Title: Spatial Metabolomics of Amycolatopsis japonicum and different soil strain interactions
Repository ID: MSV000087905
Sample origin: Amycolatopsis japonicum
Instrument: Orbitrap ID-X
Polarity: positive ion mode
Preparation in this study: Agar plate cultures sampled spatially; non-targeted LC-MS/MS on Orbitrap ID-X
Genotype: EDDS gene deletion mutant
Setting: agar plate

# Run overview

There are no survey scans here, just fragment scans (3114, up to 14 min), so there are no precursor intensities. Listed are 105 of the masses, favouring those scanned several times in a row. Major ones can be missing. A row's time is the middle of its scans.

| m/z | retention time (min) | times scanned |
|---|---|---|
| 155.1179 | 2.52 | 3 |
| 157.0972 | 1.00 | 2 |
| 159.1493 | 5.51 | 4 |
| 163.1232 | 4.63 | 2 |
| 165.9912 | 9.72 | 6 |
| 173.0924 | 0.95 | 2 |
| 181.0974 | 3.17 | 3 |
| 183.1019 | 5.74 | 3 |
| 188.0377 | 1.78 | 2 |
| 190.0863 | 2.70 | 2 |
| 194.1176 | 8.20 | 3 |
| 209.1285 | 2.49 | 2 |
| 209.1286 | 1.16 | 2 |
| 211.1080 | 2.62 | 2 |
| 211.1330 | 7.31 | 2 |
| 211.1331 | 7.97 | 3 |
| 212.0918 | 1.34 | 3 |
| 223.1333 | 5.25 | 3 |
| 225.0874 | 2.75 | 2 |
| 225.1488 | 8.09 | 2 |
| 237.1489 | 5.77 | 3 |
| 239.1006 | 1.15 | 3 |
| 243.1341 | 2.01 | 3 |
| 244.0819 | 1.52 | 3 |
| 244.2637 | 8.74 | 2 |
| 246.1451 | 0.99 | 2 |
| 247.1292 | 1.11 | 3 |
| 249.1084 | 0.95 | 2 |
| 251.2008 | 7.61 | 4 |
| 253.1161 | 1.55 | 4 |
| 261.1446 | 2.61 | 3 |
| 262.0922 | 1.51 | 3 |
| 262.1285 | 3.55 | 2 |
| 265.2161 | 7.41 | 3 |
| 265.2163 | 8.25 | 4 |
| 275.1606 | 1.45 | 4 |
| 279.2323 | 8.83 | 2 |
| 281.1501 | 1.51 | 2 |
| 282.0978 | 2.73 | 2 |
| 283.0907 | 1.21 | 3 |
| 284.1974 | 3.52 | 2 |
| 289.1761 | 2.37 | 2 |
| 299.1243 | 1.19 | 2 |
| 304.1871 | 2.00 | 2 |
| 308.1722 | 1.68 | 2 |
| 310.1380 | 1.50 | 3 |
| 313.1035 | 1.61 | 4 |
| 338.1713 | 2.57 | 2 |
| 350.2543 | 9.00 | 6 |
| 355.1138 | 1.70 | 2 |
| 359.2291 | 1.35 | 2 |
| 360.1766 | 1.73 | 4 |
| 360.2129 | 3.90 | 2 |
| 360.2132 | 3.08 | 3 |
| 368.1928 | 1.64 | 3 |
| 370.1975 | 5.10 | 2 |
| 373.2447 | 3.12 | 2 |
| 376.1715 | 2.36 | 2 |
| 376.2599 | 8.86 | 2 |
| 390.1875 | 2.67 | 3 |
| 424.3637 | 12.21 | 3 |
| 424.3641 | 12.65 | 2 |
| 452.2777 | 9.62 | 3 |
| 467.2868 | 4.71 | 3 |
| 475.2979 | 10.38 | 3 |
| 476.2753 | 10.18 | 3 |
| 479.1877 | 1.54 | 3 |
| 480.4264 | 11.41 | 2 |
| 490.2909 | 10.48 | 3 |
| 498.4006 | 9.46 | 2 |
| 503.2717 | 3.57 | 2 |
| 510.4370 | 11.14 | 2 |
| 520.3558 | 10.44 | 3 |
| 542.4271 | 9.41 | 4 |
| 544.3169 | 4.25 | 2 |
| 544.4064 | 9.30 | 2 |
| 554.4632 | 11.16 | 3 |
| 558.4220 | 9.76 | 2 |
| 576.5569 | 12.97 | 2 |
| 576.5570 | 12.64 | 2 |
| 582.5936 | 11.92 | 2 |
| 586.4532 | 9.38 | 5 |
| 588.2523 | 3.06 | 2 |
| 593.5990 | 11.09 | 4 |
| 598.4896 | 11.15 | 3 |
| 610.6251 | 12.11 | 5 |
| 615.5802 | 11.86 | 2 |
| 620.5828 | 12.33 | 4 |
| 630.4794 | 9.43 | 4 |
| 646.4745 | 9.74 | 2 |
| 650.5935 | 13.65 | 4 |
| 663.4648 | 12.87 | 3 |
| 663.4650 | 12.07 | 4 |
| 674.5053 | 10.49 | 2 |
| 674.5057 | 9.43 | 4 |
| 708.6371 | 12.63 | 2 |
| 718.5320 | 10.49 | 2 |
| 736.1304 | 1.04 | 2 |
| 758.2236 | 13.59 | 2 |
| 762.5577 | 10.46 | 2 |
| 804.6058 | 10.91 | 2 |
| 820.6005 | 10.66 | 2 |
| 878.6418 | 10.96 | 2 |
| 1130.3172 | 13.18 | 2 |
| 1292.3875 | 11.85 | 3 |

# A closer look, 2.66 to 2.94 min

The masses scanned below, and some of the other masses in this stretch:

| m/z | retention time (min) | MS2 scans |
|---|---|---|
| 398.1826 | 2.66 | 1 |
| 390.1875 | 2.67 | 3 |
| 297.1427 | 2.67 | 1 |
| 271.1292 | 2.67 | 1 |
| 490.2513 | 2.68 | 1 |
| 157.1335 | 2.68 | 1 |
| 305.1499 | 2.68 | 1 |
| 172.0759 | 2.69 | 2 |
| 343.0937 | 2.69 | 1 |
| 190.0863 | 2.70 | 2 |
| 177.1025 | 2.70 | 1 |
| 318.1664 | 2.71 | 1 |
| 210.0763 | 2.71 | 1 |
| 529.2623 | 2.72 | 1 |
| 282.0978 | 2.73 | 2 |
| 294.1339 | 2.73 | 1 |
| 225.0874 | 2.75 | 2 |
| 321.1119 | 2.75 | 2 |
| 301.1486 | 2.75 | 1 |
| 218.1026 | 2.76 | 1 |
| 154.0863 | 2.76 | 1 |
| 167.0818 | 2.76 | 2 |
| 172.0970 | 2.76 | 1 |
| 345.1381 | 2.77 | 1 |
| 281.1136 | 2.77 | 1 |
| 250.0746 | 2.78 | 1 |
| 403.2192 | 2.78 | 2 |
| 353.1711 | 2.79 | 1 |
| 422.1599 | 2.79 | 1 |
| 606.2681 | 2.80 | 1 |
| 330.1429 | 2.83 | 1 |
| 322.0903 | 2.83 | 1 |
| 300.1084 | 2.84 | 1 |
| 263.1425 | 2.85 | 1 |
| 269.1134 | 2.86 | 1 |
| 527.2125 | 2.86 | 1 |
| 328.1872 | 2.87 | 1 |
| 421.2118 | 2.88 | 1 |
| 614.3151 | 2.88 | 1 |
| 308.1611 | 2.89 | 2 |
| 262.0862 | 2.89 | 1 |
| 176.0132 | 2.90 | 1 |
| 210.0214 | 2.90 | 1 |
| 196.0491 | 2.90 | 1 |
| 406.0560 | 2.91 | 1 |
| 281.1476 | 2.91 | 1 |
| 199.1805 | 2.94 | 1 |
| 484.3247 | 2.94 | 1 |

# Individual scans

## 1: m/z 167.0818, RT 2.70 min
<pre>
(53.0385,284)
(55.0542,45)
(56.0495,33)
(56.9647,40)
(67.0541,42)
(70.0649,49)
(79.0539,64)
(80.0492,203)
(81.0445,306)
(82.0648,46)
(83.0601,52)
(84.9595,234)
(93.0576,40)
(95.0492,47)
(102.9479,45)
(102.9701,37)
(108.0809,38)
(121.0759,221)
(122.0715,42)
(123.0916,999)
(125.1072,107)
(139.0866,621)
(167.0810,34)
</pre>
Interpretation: Ion C8H11N2O2+, likely [M+H]+ of C8H10N2O2; structure open.
Structure candidates for C8H10N2O2 [M+H]+, most likely first:
Cc1nc(C)c(C(=O)O)nc1C, p=0.35
2-(2,5-dimethylpyrimidin-4-yl)acetic acid, Cc1ncc(C)c(CC(=O)O)n1, p=0.04
2-(3,6-dimethylpyrazin-2-yl)acetic acid, Cc1cnc(C)c(CC(=O)O)n1, p=0.04
something else, p=0.57
Annotated peaks:
167.0810 precursor
139.0866 C7H11N2O+ (CO lost)
123.0916 C7H11N2+ (CO2 lost)
121.0759 C7H9N2+ (CH2O2 lost)
95.0492 C6H7O+ (C2H4N2O lost)
83.0601 C4H7N2+ (C4H4O2 lost)
82.0648 C5H8N+ (C3H3NO2 lost)
81.0445 C4H5N2+ (C4H6O2 lost)
80.0492 C5H6N+ (C3H5NO2 lost)
79.0539 C6H7+ (C2H4N2O2 lost)
70.0649 C4H8N+ (C4H3NO2 lost)
67.0541 C5H7+
55.0542 C4H7+
53.0385 C4H5+

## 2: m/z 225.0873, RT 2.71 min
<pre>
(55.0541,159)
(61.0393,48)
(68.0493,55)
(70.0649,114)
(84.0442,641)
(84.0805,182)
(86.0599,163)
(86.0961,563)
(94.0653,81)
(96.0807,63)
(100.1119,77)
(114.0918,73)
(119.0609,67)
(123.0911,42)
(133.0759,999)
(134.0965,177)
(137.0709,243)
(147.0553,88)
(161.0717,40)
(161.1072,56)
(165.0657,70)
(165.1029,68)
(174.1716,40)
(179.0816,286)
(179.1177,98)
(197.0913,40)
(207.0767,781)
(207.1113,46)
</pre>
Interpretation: The ion is C10H13N2O4+.
Annotated peaks:
207.0767 C10H11N2O3+ (H2O lost)
197.0913 C9H13N2O3+ (CO lost)
179.0816 C9H11N2O2+ (CH2O2 lost)
165.0657 C8H9N2O2+ (C2H4O2 lost)
161.0717 C9H9N2O+ (CH2O2 + H2O lost)
147.0553 C8H7N2O+ (C2H6O3 lost)
137.0709 C7H9N2O+ (C3H4O3 lost)
134.0965 C9H12N+ (CHNO4 lost)
133.0759 C8H9N2+ (C2H4O4 lost)
123.0911 C7H11N2+
119.0609 C7H7N2+
96.0807 C6H10N+
94.0653 C6H8N+
86.0599 C4H8NO+
84.0805 C5H10N+
84.0442 C4H6NO+
70.0649 C4H8N+
68.0493 C4H6N+
55.0541 C4H7+

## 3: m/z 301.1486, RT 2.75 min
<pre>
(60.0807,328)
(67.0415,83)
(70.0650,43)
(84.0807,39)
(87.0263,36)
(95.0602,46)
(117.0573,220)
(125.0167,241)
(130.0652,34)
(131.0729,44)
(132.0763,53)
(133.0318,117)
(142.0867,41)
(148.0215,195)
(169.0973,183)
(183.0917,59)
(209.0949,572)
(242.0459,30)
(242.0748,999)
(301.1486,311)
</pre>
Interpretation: Mass differences fit C3H9N to 242.0748. Formula candidates: C16H21N4S+, score 0.65. Top candidate: [M+H]+ of C16H20N4S. If C16H21N4S+: fragment formulas: 242.0748 C13H12N3S+, 183.0917 C12H11N2+, 148.0215 C8H6NS+, 125.0167 C5H5N2S+, 95.0602 C5H7N2+, 70.0650 C4H8N+, 60.0807 C3H10N+. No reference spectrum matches.

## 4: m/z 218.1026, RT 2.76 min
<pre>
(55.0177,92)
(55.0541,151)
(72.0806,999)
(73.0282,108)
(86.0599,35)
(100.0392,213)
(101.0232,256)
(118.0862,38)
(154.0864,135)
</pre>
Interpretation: Likely 2-(3-carboxypropanoylamino)-3-methylbutanoic acid, CC(C)C(NC(=O)CCC(=O)O)C(=O)O (C9H15NO5, [M+H]+).
Structure candidates for C9H15NO5 [M+H]+, most likely first:
2-(3-carboxypropanoylamino)-3-methylbutanoic acid, CC(C)C(NC(=O)CCC(=O)O)C(=O)O, p=0.71
something else, p=0.29
Annotated peaks:
154.0864 C8H12NO2+ (CH2O2 + H2O lost)
101.0232 C4H5O3+ (piece *C(=O)CCC(=O)O)
100.0392 C4H6NO2+
73.0282 C3H5O2+
72.0806 C4H10N+ valine immonium
55.0541 C4H7+
55.0177 C3H3O+

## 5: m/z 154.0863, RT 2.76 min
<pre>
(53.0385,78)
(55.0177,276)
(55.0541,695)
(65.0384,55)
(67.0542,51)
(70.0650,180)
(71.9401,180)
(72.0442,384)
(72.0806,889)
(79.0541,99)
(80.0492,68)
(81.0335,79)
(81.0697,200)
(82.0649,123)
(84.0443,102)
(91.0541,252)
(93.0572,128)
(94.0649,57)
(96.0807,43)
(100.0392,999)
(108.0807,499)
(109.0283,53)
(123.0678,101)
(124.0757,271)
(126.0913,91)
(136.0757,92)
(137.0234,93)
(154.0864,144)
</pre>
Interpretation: The ion is C8H12NO2+. Possibly formed in the source.
Annotated peaks:
154.0864 precursor
136.0757 C8H10NO+ (H2O lost)
126.0913 C7H12NO+ (CO lost)
124.0757 C7H10NO+ (CH2O lost)
123.0678 C7H9NO+•
109.0283 C6H5O2+ (C2H7N lost)
108.0807 C7H10N+ (CH2O2 lost)
100.0392 C4H6NO2+ (C4H6 lost)
96.0807 C6H10N+ (C2H2O2 lost)
94.0649 C6H8N+ (C2H4O2 lost)
93.0572 C6H7N+•
91.0541 C7H7+ (CH5NO2 lost)
84.0443 C4H6NO+ (C4H6O lost)
82.0649 C5H8N+ (C3H4O2 lost)
81.0697 C6H9+ (C2H3NO2 lost)
81.0335 C5H5O+ (C3H7NO lost)
80.0492 C5H6N+ (C3H6O2 lost)
79.0541 C6H7+ (C2H5NO2 lost)
72.0806 C4H10N+ (C4H2O2 lost)
72.0442 C3H6NO+ (C5H6O lost)
70.0650 C4H8N+ (C4H4O2 lost)
67.0542 C5H7+ (C3H5NO2 lost)
65.0384 C5H5+ (C3H7NO2 lost)
55.0541 C4H7+ (C4H5NO2 lost)
55.0177 C3H3O+ (C5H9NO lost)
53.0385 C4H5+

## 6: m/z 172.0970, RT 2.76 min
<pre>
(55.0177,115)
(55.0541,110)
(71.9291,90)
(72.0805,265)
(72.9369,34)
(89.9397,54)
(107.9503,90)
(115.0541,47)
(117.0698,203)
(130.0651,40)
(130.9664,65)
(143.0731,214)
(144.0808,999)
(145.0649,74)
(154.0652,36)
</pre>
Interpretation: Best ion formula, uncertain: C8H14NO3+. Possibly formed in the source. Much of the strong signal is not assigned to this ion.

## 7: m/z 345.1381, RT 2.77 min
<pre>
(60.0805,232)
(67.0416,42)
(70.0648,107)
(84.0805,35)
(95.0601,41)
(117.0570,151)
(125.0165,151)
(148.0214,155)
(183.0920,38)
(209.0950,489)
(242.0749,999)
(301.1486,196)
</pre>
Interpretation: Best ion formula, uncertain: C17H21N4O2S+.
Structure candidates for C17H21N4O2S [M]+, most likely first:
C[N+](C)(C)C(Cc1cnc(Sc2c[nH]c3ccccc23)[nH]1)C(=O)O (in silico), p=0.15
something else, p=0.85
Annotated peaks:
301.1486 C16H21N4S+ (CO2 lost)
242.0749 C13H12N3S+
209.0950 C13H11N3+•
148.0214 C8H6NS+
125.0165 C5H5N2S+
117.0570 C8H7N+•
95.0601 C5H7N2+
70.0648 C4H8N+
60.0805 C3H10N+

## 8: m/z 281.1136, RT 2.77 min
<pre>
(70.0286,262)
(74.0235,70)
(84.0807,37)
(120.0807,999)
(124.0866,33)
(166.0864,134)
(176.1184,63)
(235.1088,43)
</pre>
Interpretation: Likely Asp-Phe, NC(CC(=O)O)C(=O)NC(Cc1ccccc1)C(=O)O or a close isomer (C13H16N2O5, [M+H]+).
Annotated peaks:
166.0864 C9H12NO2+
120.0807 C8H10N+
74.0235 C2H4NO2+
70.0286 C3H4NO+

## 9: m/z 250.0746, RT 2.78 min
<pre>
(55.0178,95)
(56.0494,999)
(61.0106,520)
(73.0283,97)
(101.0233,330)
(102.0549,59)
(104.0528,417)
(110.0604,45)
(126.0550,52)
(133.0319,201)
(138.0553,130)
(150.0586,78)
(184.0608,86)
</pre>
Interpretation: Likely N-succinyl methionine, CSCCC(NC(=O)CCC(=O)O)C(=O)O (C9H15NO5S, [M+H]+).
Structure candidates for C9H15NO5S [M+H]+, most likely first:
N-succinyl methionine, CSCCC(NC(=O)CCC(=O)O)C(=O)O, p=0.74
something else, p=0.26
Annotated peaks:
184.0608 C8H10NO4+
150.0586 C5H12NO2S+ (piece *NC(CCSC)C(=O)O)
138.0553 C7H8NO2+
133.0319 C5H9O2S+ (piece *C(CCSC)C(=O)O)
126.0550 C6H8NO2+
110.0604 C6H8NO+
104.0528 C4H10NS+
102.0549 C4H8NO2+
101.0233 C4H5O3+ (piece *C(=O)CCC(=O)O)
73.0283 C3H5O2+
61.0106 C2H5S+
56.0494 C3H6N+
55.0178 C3H3O+

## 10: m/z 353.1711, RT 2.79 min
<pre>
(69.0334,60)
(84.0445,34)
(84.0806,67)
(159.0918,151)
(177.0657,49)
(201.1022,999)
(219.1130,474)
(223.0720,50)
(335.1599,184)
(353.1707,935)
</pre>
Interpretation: Ion C17H25N2O6+, likely [M+H]+ of C17H24N2O6; structure open.
Annotated peaks:
353.1707 precursor
335.1599 C17H23N2O5+ (H2O lost)
223.0720 C10H11N2O4+
219.1130 C12H15N2O2+
201.1022 C12H13N2O+
177.0657 C9H9N2O2+
159.0918 C10H11N2+
84.0806 C5H10N+
69.0334 C4H5O+

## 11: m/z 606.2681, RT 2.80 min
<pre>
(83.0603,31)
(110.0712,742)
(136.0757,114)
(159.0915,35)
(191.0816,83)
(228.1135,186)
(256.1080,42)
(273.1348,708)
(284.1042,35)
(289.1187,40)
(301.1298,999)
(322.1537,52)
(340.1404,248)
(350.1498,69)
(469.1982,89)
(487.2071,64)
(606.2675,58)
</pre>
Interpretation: Ion C30H36N7O7+, likely [M+H]+ of C30H35N7O7; structure open.
Structure candidates for C30H35N7O7 [M+H]+, most likely first:
CC(O)C(NC(=O)C(Cc1c[nH]c2ccccc12)NC(=O)C(Cc1ccc(O)cc1)NC(=O)C(N)Cc1cnc[nH]1)C(=O)O (in silico), p=0.13
CC(O)C(NC(=O)C(Cc1c[nH]c2ccccc12)NC(=O)C(Cc1cnc[nH]1)NC(=O)C(N)Cc1ccc(O)cc1)C(=O)O (in silico), p=0.04
something else, p=0.83
Annotated peaks:
606.2675 precursor
487.2071 C26H27N6O4+
350.1498 C20H20N3O3+
340.1404 C17H18N5O3+
301.1298 C15H17N4O3+
273.1348 C14H17N4O2+
256.1080 C14H14N3O2+
228.1135 C13H14N3O+
191.0816 C10H11N2O2+
136.0757 C8H10NO+
110.0712 C5H8N3+

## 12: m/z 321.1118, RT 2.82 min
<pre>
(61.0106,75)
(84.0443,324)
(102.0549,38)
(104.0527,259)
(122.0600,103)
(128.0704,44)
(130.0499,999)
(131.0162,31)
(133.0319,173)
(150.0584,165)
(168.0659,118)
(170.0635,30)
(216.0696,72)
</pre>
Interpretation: Ion C12H21N2O6S+, likely [M+H]+ of C12H20N2O6S; structure open.
Structure candidates for C12H20N2O6S [M+H]+, most likely first:
CSCCC(NC(=O)CCC(NC(C)=O)C(=O)O)C(=O)O (in silico), p=0.22
something else, p=0.78
Annotated peaks:
216.0696 C9H14NO3S+
168.0659 C8H10NO3+
150.0584 C5H12NO2S+
133.0319 C5H9O2S+
130.0499 C5H8NO3+
128.0704 C6H10NO2+
122.0600 C7H8NO+
104.0527 C4H10NS+
84.0443 C4H6NO+
61.0106 C2H5S+

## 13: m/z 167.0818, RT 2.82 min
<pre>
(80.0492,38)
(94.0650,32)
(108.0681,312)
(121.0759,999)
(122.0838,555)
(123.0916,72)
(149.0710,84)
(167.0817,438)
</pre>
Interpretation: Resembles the [M+H]+ spectrum of Trigonelline (C[n+]1cccc(C(=O)[O-])c1, m/z 138.0550); the precursor differs by +CH3N. Formula C8H10N2O2, [M+H]+. The link is tentative.
Annotated peaks:
167.0817 precursor
149.0710 C8H9N2O+ (H2O lost)
123.0916 C7H11N2+ (CO2 lost)
122.0838 C7H10N2+•
121.0759 C7H9N2+ (CH2O2 lost)
108.0681 C6H8N2+•
94.0650 C6H8N+ (C2H3NO2 lost)
80.0492 C5H6N+ (C3H5NO2 lost)

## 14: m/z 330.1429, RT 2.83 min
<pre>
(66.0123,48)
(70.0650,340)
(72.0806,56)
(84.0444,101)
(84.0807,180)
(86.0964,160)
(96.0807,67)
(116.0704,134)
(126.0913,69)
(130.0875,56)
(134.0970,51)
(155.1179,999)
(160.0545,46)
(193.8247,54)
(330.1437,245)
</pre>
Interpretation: Formula candidates: C10H25N3O7P+, score 0.62. Top candidate: [M+H]+ of C10H24N3O7P. If C10H25N3O7P+: peaks explained: 155.1179 C8H15N2O+, 134.0970 C9H12N+, 126.0913 C7H12NO+, 116.0704 C5H10NO2+, 96.0807 C6H10N+, 86.0964 C5H12N+, 84.0807 C5H10N+, 84.0444 C4H6NO+, 72.0806 C4H10N+, 70.0650 C4H8N+. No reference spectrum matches.

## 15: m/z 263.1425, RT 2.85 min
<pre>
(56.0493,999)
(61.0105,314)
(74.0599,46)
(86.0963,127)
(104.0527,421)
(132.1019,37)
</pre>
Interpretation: Ion C11H23N2O3S+, likely [M+H]+ of C11H22N2O3S; structure open.
Structure candidates for C11H22N2O3S [M+H]+, most likely first:
methionylisoleucine, CCC(C)C(NC(=O)C(N)CCSC)C(=O)O, p=0.42
Met-Leu, CSCCC(N)C(=O)NC(CC(C)C)C(=O)O, p=0.17
something else, p=0.41
Annotated peaks:
104.0527 C4H10NS+
86.0963 C5H12N+
74.0599 C3H8NO+
61.0105 C2H5S+
56.0493 C3H6N+

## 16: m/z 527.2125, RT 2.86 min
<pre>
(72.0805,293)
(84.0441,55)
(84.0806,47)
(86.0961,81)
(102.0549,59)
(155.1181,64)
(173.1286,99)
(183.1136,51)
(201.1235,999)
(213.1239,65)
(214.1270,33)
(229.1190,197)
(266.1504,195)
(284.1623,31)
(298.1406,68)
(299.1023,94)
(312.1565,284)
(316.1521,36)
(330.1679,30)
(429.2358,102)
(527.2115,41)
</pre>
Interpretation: Ion C19H36N4O11P+, likely [M+H]+ of C19H35N4O11P; structure open.
Annotated peaks:
527.2115 precursor
312.1565 C12H27NO6P+
299.1023 C16H15N2O4+
266.1504 C13H20N3O3+
201.1235 C9H17N2O3+
173.1286 C8H17N2O2+
155.1181 C8H15N2O+
102.0549 C4H8NO2+
86.0961 C5H12N+
84.0806 C5H10N+
84.0441 C4H6NO+
72.0805 C4H10N+

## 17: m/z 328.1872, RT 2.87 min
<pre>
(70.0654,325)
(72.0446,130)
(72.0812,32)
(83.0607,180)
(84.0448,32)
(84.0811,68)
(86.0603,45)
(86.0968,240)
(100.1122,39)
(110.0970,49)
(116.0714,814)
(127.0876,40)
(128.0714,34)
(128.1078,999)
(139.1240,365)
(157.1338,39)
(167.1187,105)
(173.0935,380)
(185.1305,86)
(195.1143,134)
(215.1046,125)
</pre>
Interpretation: Best ion formula, uncertain: C15H26N3O5+. Another ion of the same compound would help confirm this.
Annotated peaks:
215.1046 C12H13N3O+•
167.1187 C9H15N2O+
128.1078 C7H14NO+
116.0714 C5H10NO2+
110.0970 C7H12N+
86.0968 C5H12N+
86.0603 C4H8NO+
84.0811 C5H10N+
83.0607 C4H7N2+
72.0446 C3H6NO+
70.0654 C4H8N+

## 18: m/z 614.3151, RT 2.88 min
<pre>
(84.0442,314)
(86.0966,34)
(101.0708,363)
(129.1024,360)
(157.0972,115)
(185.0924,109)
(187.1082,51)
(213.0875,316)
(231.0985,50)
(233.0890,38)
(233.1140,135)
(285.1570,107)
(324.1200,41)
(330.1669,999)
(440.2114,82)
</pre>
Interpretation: By mass alone: 157.0972 C7H13N2O2+, 129.1024 C6H13N2O+, 101.0708 C4H9N2O+, 84.0442 C4H6NO+. No formula scored well. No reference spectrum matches.

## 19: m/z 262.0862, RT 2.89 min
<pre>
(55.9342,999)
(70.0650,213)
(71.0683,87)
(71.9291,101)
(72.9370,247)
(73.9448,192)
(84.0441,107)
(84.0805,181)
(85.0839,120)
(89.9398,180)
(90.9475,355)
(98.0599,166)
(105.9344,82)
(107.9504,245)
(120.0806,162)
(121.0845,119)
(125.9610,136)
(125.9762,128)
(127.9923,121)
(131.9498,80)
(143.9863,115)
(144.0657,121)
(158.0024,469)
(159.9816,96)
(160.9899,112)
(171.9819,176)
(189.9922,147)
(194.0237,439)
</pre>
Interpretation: Mass differences fit C5H8 to 194.0237. By mass alone: 144.0657 C6H10NO3+, 120.0806 C8H10N+, 98.0599 C5H8NO+, 84.0805 C5H10N+, 84.0441 C4H6NO+, 70.0650 C4H8N+. No formula scored well. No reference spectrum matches.

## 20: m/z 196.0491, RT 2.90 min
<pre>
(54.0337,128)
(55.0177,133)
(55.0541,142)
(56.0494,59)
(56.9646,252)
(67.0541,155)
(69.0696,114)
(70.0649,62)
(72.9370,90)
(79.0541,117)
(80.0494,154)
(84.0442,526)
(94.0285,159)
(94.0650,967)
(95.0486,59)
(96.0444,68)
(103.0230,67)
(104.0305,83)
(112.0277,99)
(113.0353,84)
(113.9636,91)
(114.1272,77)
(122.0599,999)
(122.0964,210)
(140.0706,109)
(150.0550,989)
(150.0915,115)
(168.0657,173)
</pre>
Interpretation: By mass alone: 122.0599 C7H8NO+, 94.0285 C5H4NO+, 84.0442 C4H6NO+, 80.0494 C5H6N+, 56.0494 C3H6N+, 55.0177 C3H3O+, 54.0337 C3H4N+. No formula scored well. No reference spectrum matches.

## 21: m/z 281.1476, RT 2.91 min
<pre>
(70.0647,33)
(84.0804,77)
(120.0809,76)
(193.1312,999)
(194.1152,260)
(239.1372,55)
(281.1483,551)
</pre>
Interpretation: Ion C12H22N2NaO4+, likely [M+Na]+ of C12H22N2O4; structure open.
Structure candidates for C12H22N2O4 [M+Na]+, most likely first:
CCCC(=O)NCCCCC(NC(C)=O)C(=O)O (in silico), p=0.12
CC(=O)NCCCCCCC(NC(C)=O)C(=O)O (in silico), p=0.03
something else, p=0.85
Annotated peaks:
281.1483 precursor
239.1372 C10H20N2NaO3+ (C2H2O lost)
194.1152 C9H17NNaO2+ (C3H5NO2 lost)
193.1312 C9H18N2NaO+ (C3H4O3 lost)
120.0809 C8H10N+
84.0804 C5H10N+

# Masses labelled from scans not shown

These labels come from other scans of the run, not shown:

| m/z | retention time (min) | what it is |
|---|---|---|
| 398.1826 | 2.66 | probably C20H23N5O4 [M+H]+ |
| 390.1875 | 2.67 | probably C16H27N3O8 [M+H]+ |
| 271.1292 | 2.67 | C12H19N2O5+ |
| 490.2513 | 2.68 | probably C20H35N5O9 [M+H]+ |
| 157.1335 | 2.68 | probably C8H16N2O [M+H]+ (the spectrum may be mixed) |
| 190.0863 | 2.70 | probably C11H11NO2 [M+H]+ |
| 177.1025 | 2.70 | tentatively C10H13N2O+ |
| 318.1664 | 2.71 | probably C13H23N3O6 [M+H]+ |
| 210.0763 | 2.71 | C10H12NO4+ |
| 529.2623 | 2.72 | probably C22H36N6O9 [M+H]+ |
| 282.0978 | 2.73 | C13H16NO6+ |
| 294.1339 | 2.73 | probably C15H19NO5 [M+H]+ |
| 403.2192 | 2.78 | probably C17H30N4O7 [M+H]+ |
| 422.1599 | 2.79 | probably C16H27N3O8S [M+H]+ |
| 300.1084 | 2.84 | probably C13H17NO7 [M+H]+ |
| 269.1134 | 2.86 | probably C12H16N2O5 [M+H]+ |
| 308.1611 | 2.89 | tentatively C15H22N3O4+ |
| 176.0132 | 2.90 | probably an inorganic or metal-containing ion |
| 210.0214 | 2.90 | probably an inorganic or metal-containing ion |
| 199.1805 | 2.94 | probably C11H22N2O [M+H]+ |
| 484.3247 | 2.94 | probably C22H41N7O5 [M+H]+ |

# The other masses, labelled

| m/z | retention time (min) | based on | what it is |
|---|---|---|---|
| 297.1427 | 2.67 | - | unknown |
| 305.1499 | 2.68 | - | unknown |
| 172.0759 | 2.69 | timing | probably [M+H-H2O]+ of the molecule that gives 190.0863 (C11H11NO2) |
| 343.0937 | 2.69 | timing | probably [M+Na]+ of the molecule that gives 321.1119 (C12H20N2O6S) |
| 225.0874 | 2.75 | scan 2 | C10H13N2O4+ |
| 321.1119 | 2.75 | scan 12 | probably C12H20N2O6S [M+H]+ |
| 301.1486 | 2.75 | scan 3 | unknown |
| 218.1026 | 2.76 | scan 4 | likely 2-(3-carboxypropanoylamino)-3-methylbutanoic acid, C9H15NO5 [M+H]+ |
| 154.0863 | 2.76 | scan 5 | C8H12NO2+ |
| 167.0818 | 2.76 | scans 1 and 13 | probably C8H10N2O2 [M+H]+ |
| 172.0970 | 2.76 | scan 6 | tentatively C8H14NO3+ (the spectrum may be mixed) |
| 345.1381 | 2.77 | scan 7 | tentatively C17H21N4O2S+ |
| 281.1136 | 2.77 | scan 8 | likely Asp-Phe or an isomer, C13H16N2O5 [M+H]+ |
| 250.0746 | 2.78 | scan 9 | likely N-succinyl methionine, C9H15NO5S [M+H]+ |
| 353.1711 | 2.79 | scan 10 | probably C17H24N2O6 [M+H]+ |
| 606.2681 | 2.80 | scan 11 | probably C30H35N7O7 [M+H]+ |
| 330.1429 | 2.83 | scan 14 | unknown |
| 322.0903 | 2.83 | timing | probably [M+Na]+ of the molecule that gives 300.1084 (C13H17NO7) |
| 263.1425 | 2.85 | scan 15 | probably C11H22N2O3S [M+H]+ |
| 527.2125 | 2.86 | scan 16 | probably C19H35N4O11P [M+H]+ |
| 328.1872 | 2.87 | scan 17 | tentatively C15H26N3O5+ |
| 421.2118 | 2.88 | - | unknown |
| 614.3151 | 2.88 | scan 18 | unknown |
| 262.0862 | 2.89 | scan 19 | unknown |
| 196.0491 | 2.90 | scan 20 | unknown |
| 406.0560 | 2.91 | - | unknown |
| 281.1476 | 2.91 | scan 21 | probably C12H22N2O4 [M+Na]+ |

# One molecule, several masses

- At 2.70 min, 2 masses probably come from one molecule, C11H11NO2: 190.0863 [M+H]+ and 172.0759 [M+H-H2O]+.
- At 2.75 min, 2 masses probably come from one molecule, C12H20N2O6S: 321.1119 [M+H]+ and 343.0937 [M+Na]+.
- At 2.84 min, 2 masses probably come from one molecule, C13H17NO7: 300.1084 [M+H]+ and 322.0903 [M+Na]+.